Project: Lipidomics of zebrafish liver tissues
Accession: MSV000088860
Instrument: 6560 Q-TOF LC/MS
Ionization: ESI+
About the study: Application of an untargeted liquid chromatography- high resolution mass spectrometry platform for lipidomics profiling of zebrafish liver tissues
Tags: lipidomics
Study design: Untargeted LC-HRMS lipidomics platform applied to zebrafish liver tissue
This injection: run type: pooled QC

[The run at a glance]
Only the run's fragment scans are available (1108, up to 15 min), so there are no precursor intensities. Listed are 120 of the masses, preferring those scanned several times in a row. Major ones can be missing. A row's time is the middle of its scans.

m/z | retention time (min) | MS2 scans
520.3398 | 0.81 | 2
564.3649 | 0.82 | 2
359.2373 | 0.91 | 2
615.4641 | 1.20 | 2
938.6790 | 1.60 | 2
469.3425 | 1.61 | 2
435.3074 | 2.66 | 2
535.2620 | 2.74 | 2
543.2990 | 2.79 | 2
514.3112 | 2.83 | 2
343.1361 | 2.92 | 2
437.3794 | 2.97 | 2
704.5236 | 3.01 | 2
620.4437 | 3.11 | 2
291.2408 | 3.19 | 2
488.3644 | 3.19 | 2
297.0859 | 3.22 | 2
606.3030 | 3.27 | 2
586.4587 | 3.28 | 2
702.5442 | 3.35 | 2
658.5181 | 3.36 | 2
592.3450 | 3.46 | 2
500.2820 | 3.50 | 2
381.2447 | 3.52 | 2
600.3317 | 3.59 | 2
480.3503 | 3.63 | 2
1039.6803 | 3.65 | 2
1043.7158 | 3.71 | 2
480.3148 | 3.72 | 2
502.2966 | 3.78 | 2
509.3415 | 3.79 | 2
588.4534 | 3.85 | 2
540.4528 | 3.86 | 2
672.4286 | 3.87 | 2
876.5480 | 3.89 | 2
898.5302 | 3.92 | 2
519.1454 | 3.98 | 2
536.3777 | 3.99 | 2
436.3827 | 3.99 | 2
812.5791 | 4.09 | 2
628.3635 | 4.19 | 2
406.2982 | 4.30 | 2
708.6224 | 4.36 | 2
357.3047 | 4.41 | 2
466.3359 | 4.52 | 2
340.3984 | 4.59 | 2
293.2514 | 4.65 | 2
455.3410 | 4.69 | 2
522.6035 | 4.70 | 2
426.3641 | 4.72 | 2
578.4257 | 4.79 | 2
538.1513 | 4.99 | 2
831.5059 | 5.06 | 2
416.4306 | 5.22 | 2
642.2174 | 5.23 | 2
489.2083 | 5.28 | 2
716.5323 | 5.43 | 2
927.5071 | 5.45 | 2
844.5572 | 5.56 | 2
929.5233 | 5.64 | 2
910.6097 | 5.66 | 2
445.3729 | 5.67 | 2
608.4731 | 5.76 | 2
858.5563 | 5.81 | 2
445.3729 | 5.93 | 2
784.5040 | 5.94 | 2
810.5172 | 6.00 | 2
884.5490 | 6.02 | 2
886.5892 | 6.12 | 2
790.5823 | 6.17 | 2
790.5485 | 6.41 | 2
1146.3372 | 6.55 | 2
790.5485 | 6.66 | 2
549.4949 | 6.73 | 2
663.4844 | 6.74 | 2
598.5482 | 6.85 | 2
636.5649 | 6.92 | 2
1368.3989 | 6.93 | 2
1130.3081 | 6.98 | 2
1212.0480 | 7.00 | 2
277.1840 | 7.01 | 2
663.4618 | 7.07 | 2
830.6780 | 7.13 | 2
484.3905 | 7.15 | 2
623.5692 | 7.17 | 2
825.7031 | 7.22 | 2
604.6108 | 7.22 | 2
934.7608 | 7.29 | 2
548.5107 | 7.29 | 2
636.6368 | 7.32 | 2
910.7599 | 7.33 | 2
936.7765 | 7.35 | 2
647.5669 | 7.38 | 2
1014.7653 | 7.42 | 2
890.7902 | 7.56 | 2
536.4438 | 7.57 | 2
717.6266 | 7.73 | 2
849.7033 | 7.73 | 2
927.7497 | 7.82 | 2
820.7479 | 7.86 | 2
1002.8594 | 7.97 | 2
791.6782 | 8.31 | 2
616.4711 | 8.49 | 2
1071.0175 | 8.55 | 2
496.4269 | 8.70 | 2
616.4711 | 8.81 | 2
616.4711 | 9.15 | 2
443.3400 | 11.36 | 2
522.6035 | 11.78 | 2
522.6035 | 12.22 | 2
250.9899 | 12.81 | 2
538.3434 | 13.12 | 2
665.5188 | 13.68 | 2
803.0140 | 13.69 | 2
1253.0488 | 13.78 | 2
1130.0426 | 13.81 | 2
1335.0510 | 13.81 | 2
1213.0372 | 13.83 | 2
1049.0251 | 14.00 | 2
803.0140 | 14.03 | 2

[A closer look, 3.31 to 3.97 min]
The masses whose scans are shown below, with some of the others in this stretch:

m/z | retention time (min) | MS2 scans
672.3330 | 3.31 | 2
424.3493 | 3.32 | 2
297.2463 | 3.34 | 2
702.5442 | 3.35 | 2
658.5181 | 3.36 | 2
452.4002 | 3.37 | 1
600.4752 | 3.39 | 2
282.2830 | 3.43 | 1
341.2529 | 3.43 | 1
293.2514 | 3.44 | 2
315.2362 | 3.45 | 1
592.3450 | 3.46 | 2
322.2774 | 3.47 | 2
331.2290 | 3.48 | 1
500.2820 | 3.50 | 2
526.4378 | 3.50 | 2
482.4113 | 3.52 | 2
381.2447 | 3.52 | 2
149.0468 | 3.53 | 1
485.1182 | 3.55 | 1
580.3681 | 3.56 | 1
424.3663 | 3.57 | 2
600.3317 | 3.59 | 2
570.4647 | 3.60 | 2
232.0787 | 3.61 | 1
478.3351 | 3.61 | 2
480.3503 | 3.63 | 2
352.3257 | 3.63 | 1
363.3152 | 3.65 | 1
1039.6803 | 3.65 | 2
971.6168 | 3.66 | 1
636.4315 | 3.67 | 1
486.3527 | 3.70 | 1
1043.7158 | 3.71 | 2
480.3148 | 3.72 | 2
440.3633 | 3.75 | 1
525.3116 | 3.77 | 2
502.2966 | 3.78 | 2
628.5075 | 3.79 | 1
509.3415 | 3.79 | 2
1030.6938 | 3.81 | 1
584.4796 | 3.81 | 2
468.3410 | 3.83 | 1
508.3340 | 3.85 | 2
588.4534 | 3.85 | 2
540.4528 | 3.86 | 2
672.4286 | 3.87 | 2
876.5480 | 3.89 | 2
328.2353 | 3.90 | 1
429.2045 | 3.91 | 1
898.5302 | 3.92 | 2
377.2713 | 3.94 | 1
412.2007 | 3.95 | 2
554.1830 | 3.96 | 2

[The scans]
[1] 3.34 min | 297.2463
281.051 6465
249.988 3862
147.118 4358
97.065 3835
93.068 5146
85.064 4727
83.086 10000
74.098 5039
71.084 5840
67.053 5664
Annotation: Tentative composition C18H33O3+. Much of the strong signal is not assigned to this ion.

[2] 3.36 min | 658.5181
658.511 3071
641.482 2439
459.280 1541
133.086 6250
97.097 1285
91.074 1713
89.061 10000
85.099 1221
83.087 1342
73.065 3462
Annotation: Tentative composition C33H72NO11+. This scan alone may not settle the call.

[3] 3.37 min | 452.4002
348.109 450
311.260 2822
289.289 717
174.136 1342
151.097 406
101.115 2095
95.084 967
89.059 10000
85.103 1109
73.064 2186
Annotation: Tentative composition C24H54NO6+. This spectrum alone may not be enough to confirm it. Confidence 0.54.
Peaks: 289.289 = C21H37+; 151.097 = C6H15O4+
Possible structures for C24H50O6 [M+NH4]+ (probability): CCCCCCCCCCCCCCOCCOCCOCCOCCOCCO, p=10%; other, p=90%

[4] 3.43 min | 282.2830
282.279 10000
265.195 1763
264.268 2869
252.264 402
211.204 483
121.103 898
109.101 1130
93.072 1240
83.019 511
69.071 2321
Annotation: Likely formula C18H35NO ([M+H]+, ion C18H36NO+). Confidence 0.74.
Peaks: 282.279 = C18H36NO+ (precursor); 264.268 = C18H34N+ loss of H2O; 109.101 = C8H13+; 69.071 = C5H9+

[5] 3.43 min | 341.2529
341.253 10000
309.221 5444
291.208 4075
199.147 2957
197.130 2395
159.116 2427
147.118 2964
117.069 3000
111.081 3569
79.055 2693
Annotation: By mass alone: 117.069 C9H9+, 111.081 C7H11O+, 79.055 C6H7+. No formula scored well. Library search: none.

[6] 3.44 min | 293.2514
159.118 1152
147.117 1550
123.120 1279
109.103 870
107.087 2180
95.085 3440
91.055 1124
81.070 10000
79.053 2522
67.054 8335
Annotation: Probably FA 18:3 methyl ester, C19H32O2, as [M+H]+. Confidence 0.71.
Peaks: 147.117 = C11H15+; 95.085 = C7H11+; 91.055 = C7H7+; 81.070 = C6H9+; 67.054 = C5H7+

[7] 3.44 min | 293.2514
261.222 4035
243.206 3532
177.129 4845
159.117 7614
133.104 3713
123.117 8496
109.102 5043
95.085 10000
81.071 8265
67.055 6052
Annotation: Likely formula C19H32O2 ([M+H]+, ion C19H33O2+). Confidence 0.73.
Peaks: 261.222 = C18H29O+ loss of CH4O; 159.117 = C12H15+; 123.117 = C9H15+; 109.102 = C8H13+; 95.085 = C7H11+; 81.071 = C6H9+; 67.055 = C5H7+

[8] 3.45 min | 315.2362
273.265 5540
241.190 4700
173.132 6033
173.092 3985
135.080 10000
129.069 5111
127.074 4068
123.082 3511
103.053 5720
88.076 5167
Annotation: Composition C21H31O2+; not identified further. This scan alone may not settle the call. Confidence 0.94.
Peaks: 173.132 = C13H17+; 135.080 = C9H11O+; 129.069 = C10H9+; 103.053 = C8H7+

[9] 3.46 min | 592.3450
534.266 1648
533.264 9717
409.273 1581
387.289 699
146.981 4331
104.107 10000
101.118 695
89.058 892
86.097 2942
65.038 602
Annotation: Tentatively the lipid LPC 22:5 (C30H52NO7P, [M+Na]+). Confidence 0.56.
Peaks: 533.264 = C27H43NaO7P+ loss of C3H9N; 146.981 = C2H5NaO4P+; 104.107 = C5H14NO+; 86.097 = C5H12N+; 65.038 = C5H5+

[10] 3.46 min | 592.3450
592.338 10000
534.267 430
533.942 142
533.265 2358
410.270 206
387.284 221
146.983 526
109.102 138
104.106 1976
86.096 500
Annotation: Tentatively the lipid LPC 22:5 (C30H52NO7P, [M+Na]+). Confidence 0.56.
Peaks: 592.338 = C30H52NNaO7P+ (precursor); 533.265 = C27H43NaO7P+ loss of C3H9N; 387.284 = C23H40NaO3+; 146.983 = C2H5NaO4P+; 109.102 = C8H13+; 86.096 = C5H12N+

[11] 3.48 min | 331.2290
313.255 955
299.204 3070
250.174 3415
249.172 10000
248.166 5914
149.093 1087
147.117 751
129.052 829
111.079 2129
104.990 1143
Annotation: Tentative composition C19H32NaO3+. This ion alone may not settle the call.

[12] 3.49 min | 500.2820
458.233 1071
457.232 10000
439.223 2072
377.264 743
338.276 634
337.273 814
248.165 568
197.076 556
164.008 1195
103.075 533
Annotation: Tentatively the lipid LPE 18:2 (C23H44NO7P, [M+Na]+). This scan alone may not settle the call. Confidence 0.54.
Peaks: 457.232 = C21H39NaO7P+ loss of C2H5N; 439.223 = C21H37NaO6P+ loss of C2H7NO; 377.264 = C21H38NaO4+; 337.273 = C21H37O3+; 248.165 = C15H22NO2+; 164.008 = C2H8NNaO4P+; 103.075 = C5H11O2+

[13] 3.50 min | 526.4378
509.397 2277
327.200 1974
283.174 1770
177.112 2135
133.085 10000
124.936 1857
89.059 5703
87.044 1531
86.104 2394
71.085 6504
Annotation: Likely formula C27H56O8 ([M+NH4]+, ion C27H60NO8+). Confidence 0.85. Likely class: Organooxygen compounds. This scan alone may not settle the call.
Peaks: 327.200 = C14H31O8+; 283.174 = C12H27O7+; 87.044 = C4H7O2+; 71.085 = C5H11+
Possible structures for C27H56O8 [M+NH4]+ (probability): CCCCCCCCCCCCCOCCOCCOCCOCCOCCOCCOCCO, p=18%; CC(C)CCCCCCCCCCOCCOCCOCCOCCOCCOCCOCCO, p=13%; other, p=69%

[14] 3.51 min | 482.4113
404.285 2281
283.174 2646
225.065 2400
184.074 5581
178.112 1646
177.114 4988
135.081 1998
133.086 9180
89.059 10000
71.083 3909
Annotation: By mass alone: 135.081 C9H11O+, 133.086 C6H13O3+, 89.059 C4H9O2+. No formula scored well. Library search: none.

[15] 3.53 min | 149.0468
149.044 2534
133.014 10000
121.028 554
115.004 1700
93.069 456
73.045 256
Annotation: Ranked ion formulas (unconfirmed): C6H5N4O+ 0.77. If right, neutral C6H4N4O, [M+H]+. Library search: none.

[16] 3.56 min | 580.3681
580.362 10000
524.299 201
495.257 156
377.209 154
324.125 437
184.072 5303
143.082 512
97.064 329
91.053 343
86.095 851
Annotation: Tentative composition C28H55NO9P+. This scan alone may not settle the call. Confidence 0.84.
Peaks: 580.362 = C28H55NO9P+ (precursor); 184.072 = C5H15NO4P+; 97.064 = C6H9O+; 91.053 = C7H7+

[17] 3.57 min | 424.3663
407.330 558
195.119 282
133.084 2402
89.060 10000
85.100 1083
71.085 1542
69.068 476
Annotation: [M+NH4]+ of C22H46O6; a weak lead is Laureth-5, CCCCCCCCCCCCOCCOCCOCCOCCOCCO or something close to it. Confidence 0.67. Likely class: Organooxygen compounds.
Peaks: 85.100 = C6H13+; 71.085 = C5H11+

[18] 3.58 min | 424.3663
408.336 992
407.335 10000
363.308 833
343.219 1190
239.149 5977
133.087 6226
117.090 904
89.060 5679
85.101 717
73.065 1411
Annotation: [M+NH4]+ of C22H46O6; probably Laureth-5, CCCCCCCCCCCCOCCOCCOCCOCCOCCO or a near isomer. Confidence 0.78. Likely class: Organooxygen compounds.
Peaks: 407.335 = C22H47O6+ loss of NH3; 363.308 = C20H43O5+ loss of C2H7NO; 239.149 = C10H23O6+; 117.090 = C6H13O2+; 85.101 = C6H13+; 73.065 = C4H9O+

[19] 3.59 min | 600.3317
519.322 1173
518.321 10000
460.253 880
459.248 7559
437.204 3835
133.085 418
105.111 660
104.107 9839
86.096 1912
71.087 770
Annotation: By mass alone: 104.107 C5H14NO+, 86.096 C5H12N+. No formula scored well. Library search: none.

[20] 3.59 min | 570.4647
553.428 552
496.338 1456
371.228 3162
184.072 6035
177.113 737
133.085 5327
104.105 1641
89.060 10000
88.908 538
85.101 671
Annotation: By mass alone: 89.060 C4H9O2+, 85.101 C6H13+. No formula scored well. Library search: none.

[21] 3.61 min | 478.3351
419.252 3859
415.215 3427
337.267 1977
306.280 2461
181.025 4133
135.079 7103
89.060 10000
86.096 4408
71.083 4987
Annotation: By mass alone: 89.060 C4H9O2+, 86.096 C5H12N+. No formula scored well. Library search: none.

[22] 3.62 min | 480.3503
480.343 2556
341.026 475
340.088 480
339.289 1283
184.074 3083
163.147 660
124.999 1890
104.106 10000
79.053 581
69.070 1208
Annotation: Likely formula C24H50NO6P ([M+H]+, ion C24H51NO6P+). Confidence 0.89. Likely class: Glycerophospholipids. This scan alone may not settle the call.
Peaks: 480.343 = C24H51NO6P+ (precursor); 339.289 = C21H39O3+; 184.074 = C5H15NO4P+; 163.147 = C12H19+; 124.999 = C2H6O4P+; 104.106 = C5H14NO+; 79.053 = C6H7+; 69.070 = C5H9+

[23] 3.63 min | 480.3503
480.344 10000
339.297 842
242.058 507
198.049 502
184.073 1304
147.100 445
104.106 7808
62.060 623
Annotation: Tentative composition C24H51NO6P+. Confidence 0.89. Likely class: Glycerophospholipids.
Peaks: 480.344 = C24H51NO6P+ (precursor); 184.073 = C5H15NO4P+; 104.106 = C5H14NO+; 62.060 = C2H8NO+

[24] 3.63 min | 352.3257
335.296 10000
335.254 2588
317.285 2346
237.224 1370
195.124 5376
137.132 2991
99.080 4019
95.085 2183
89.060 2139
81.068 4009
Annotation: Tentative composition C22H42NO2+. This scan alone may not settle the call. Confidence 0.71.
Peaks: 335.296 = C22H39O2+ loss of NH3; 317.285 = C22H37O+ loss of H2O + NH3; 137.132 = C10H17+; 99.080 = C6H11O+; 95.085 = C7H11+

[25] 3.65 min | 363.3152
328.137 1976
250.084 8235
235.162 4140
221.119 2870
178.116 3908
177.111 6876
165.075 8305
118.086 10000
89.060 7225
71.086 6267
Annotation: By mass alone: 118.086 C5H12NO2+, 89.060 C4H9O2+, 71.086 C5H11+. No formula scored well. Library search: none.

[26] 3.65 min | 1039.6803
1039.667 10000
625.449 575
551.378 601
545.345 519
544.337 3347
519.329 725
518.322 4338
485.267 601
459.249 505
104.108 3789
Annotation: Tentatively the lipid LPC 18:2 (C26H50NO7P, [2M+H]+). This ion alone may not settle the call. Confidence 0.67.
Peaks: 1039.667 = C52H101N2O14P2+ (precursor); 104.108 = C5H14NO+

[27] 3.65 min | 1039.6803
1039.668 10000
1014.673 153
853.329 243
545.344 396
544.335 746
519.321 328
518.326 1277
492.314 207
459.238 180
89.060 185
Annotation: Tentatively the lipid LPC 18:2 (C26H50NO7P, [2M+H]+). This ion alone may not settle the call. Confidence 0.54.

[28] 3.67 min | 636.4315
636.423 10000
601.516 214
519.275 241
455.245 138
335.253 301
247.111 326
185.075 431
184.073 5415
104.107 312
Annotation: Likely formula C32H62NO9P ([M+H]+, ion C32H63NO9P+). Confidence 0.82. Likely class: Glycerophospholipids.
Peaks: 636.423 = C32H63NO9P+ (precursor); 247.111 = C18H15O+; 184.073 = C5H15NO4P+; 104.107 = C5H14NO+

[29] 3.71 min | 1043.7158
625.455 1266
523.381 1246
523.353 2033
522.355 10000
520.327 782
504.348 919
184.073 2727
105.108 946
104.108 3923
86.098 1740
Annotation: Composition C52H105N2O14P2+; not identified further.

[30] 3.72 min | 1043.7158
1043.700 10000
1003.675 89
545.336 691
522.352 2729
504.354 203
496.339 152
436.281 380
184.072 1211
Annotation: Composition C52H105N2O14P2+; not identified further. This ion alone may not settle the call.

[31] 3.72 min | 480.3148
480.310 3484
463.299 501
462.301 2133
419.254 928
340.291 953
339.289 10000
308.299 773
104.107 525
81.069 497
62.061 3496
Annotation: Lipid: LPE 18:1 (C23H46NO7P, [M+H]+).
Peaks: 480.310 = C23H47NO7P+ (precursor); 419.254 = C21H40O6P+ loss of C2H7NO; 339.289 = C21H39O3+; 81.069 = C6H9+; 62.061 = C2H8NO+

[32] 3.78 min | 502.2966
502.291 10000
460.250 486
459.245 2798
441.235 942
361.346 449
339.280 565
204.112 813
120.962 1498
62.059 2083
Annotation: Appears at about the same time as scan 31, and the two masses fit one molecule, C23H46NO7P, as [M+H]+ there and [M+Na]+ here. Tentatively the lipid LPE 18:1 (C23H46NO7P, [M+Na]+). Confidence 0.63.
Peaks: 502.291 = C23H46NNaO7P+ (precursor); 459.245 = C21H41NaO7P+ loss of C2H5N; 441.235 = C21H39NaO6P+ loss of C2H7NO; 62.059 = C2H8NO+

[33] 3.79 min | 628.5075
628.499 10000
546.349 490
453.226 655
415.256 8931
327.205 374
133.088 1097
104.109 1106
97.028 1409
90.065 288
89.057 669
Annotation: Likely formula C32H66O10 ([M+NH4]+, ion C32H70NO10+). Confidence 0.86.
Peaks: 628.499 = C32H70NO10+ (precursor); 415.256 = C18H39O10+; 97.028 = C5H5O2+
Possible structures for C32H66O10 [M+NH4]+ (probability): CCCCCCCCCCCCCCOCCOCCOCCOCCOCCOCCOCCOCCOCCO, p=39%; CCCCCCCCCCCCC(C)OCCOCCOCCOCCOCCOCCOCCOCCOCCO (in silico), p=4%; other, p=57%

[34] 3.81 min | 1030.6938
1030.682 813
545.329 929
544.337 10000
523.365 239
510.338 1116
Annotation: Tentative composition C48H103N3NaO14P2+. This ion alone may not settle the call. Much of the strong signal is not assigned to this ion.

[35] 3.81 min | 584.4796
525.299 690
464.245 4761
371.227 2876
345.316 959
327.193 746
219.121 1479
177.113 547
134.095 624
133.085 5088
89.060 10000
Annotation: Tentative composition C30H66NO9+. This scan alone may not settle the call. Confidence 0.70.
Peaks: 371.227 = C16H35O9+; 177.113 = C8H17O4+; 133.085 = C6H13O3+; 89.060 = C4H9O2+
Possible structures for C30H62O9 [M+NH4]+ (probability): CCCCCCCCCCCCCCOCCOCCOCCOCCOCCOCCOCCOCCO, p=26%; other, p=74%

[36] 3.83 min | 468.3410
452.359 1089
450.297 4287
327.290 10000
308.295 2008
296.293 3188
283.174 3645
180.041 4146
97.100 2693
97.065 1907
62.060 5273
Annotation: By mass alone: 97.100 C7H13+, 62.060 C2H8NO+. No formula scored well. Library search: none.

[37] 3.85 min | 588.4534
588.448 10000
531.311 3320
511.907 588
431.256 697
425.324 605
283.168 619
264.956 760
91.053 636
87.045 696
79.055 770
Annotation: Tentative composition C32H62NO8+. This scan alone may not settle the call.

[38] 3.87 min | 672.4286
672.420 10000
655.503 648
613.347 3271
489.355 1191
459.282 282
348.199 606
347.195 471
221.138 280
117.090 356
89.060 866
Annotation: Probably PC 25:1;O, C33H64NO9P, as [M+Na]+. This scan alone may not settle the call. Confidence 0.73.
Peaks: 672.420 = C33H64NNaO9P+ (precursor); 613.347 = C30H55NaO9P+ loss of C3H9N; 347.195 = C15H33NaO5P+

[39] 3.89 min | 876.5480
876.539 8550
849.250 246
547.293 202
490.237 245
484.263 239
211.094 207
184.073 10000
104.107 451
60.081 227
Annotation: Tentative composition C48H79NO11P+. This scan alone may not settle the call. Confidence 0.75.
Peaks: 876.539 = C48H79NO11P+ (precursor); 184.073 = C5H15NO4P+; 104.107 = C5H14NO+
Possible structures for C48H78NO11P [M+H]+ (probability): CCC=CCC(O)C=CC=CC=CC(O)CC=CCC=CCCC(=O)OCC(COP(=O)([O-])OCC[N+](C)(C)C)OC(=O)CCCCCCCCc1oc(CCC)c(C)c1C, p=13%; CCC=CCC(O)C=CC=CCC=CC=CC(O)C=CCCCC(=O)OC(COC(=O)CCCCCCCCc1oc(CCC)c(C)c1C)COP(=O)([O-])OCC[N+](C)(C)C, p=6%; CCC=CCC(O)C=CC=CCC=CC=CC(O)C=CCCCC(=O)OCC(COP(=O)([O-])OCC[N+](C)(C)C)OC(=O)CCCCCCCCc1oc(CCC)c(C)c1C, p=3%; other, p=78%

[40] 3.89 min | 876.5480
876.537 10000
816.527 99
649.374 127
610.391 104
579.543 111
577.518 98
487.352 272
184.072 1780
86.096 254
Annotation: Likely formula C48H78NO11P ([M+H]+, ion C48H79NO11P+). Confidence 0.70. Likely class: Glycerophospholipids.
Peaks: 876.537 = C48H79NO11P+ (precursor); 577.518 = C37H69O4+; 487.352 = C27H52O5P+; 184.072 = C5H15NO4P+; 86.096 = C5H12N+

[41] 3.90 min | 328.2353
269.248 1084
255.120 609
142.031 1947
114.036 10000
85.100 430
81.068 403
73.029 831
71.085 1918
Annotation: By mass alone: 73.029 C3H5O2+, 71.085 C5H11+. No formula scored well. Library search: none.

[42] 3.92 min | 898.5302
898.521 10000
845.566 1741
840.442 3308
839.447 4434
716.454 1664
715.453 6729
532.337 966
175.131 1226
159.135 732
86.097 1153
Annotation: Elutes with scan 40, and the two masses fit one molecule, C48H78NO11P, as [M+H]+ there and [M+Na]+ here. So this ion is probably C48H78NNaO11P+.
Peaks: 898.521 = C48H78NNaO11P+ (precursor); 840.442 = C44H68NNaO11P+ loss of C4H10; 839.447 = C45H69NaO11P+ loss of C3H9N; 86.097 = C5H12N+

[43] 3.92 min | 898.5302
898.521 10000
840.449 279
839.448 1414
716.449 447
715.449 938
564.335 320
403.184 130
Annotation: Elutes with scan 40, and together they fit one molecule, C48H78NO11P, as [M+H]+ there and [M+Na]+ here. The ion is then C48H78NNaO11P+.
Peaks: 898.521 = C48H78NNaO11P+ (precursor); 839.448 = C45H69NaO11P+ loss of C3H9N

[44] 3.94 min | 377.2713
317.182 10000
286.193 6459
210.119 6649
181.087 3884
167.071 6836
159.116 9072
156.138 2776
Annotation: Tentative composition C21H38NaO4+. This ion alone may not settle the call.

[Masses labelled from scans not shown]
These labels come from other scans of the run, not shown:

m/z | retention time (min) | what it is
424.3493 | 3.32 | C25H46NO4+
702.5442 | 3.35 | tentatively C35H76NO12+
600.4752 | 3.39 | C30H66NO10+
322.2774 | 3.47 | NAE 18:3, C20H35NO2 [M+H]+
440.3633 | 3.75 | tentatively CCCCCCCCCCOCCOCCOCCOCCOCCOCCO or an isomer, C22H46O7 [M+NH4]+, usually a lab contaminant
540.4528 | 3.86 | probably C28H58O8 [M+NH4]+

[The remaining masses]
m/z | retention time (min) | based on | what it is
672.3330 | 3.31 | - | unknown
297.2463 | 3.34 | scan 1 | tentatively C18H33O3+ (the spectrum may be mixed)
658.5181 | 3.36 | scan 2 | tentatively C33H72NO11+
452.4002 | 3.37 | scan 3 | tentatively C24H54NO6+
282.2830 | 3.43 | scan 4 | probably C18H35NO [M+H]+
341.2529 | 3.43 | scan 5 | unknown
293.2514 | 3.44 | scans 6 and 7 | likely FA 18:3 methyl ester, C19H32O2 [M+H]+
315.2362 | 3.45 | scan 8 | probably C21H31O2+
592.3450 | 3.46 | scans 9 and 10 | tentatively LPC 22:5, C30H52NO7P [M+Na]+
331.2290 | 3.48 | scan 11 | tentatively C19H32NaO3+
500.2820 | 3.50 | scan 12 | tentatively LPE 18:2, C23H44NO7P [M+Na]+
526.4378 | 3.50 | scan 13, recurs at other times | probably C27H56O8 [M+NH4]+ (perhaps background, or a peak's tail)
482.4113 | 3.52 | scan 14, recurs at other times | unknown (perhaps background, or a peak's tail)
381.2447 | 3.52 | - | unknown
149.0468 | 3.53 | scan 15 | unknown
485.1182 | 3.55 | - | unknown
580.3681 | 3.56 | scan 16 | tentatively C28H55NO9P+
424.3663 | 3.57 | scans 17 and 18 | likely Laureth-5 or an isomer, C22H46O6 [M+NH4]+, usually a lab contaminant
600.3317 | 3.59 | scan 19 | unknown
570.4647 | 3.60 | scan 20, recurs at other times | unknown (perhaps background, or a peak's tail)
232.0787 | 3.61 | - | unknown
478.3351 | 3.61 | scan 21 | unknown
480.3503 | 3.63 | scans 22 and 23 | probably C24H50NO6P [M+H]+
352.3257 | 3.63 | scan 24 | tentatively C22H42NO2+
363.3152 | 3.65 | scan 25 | unknown
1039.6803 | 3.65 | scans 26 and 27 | tentatively LPC 18:2, C26H50NO7P [2M+H]+
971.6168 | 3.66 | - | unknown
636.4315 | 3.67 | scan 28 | probably C32H62NO9P [M+H]+
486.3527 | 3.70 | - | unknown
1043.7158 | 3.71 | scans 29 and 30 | probably C52H105N2O14P2+
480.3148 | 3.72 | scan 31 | LPE 18:1, C23H46NO7P [M+H]+
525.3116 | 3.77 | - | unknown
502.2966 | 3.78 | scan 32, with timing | probably [M+Na]+ of the molecule that gives 480.3148 (LPE 18:1)
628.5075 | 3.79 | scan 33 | probably C32H66O10 [M+NH4]+
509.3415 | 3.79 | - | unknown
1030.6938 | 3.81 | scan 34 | tentatively C48H103N3NaO14P2+ (the spectrum may be mixed)
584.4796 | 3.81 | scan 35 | tentatively C30H66NO9+
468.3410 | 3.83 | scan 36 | unknown
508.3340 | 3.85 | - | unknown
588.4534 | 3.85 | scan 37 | tentatively C32H62NO8+
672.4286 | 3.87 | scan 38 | likely PC 25:1;O, C33H64NO9P [M+Na]+
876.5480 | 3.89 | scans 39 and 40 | probably C48H78NO11P [M+H]+
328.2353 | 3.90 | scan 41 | unknown
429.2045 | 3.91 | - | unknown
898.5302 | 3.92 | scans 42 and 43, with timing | probably [M+Na]+ of the molecule that gives 876.5480 (C48H78NO11P)
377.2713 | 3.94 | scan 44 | tentatively C21H38NaO4+
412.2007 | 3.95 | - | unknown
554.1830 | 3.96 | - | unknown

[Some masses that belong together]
- At 3.72 min, 2 masses probably come from one molecule, LPE 18:1 (C23H46NO7P): 480.3148 [M+H]+ and 502.2966 [M+Na]+.
- At 3.89 min, 2 masses probably come from one molecule, C48H78NO11P: 876.5480 [M+H]+ and 898.5302 [M+Na]+.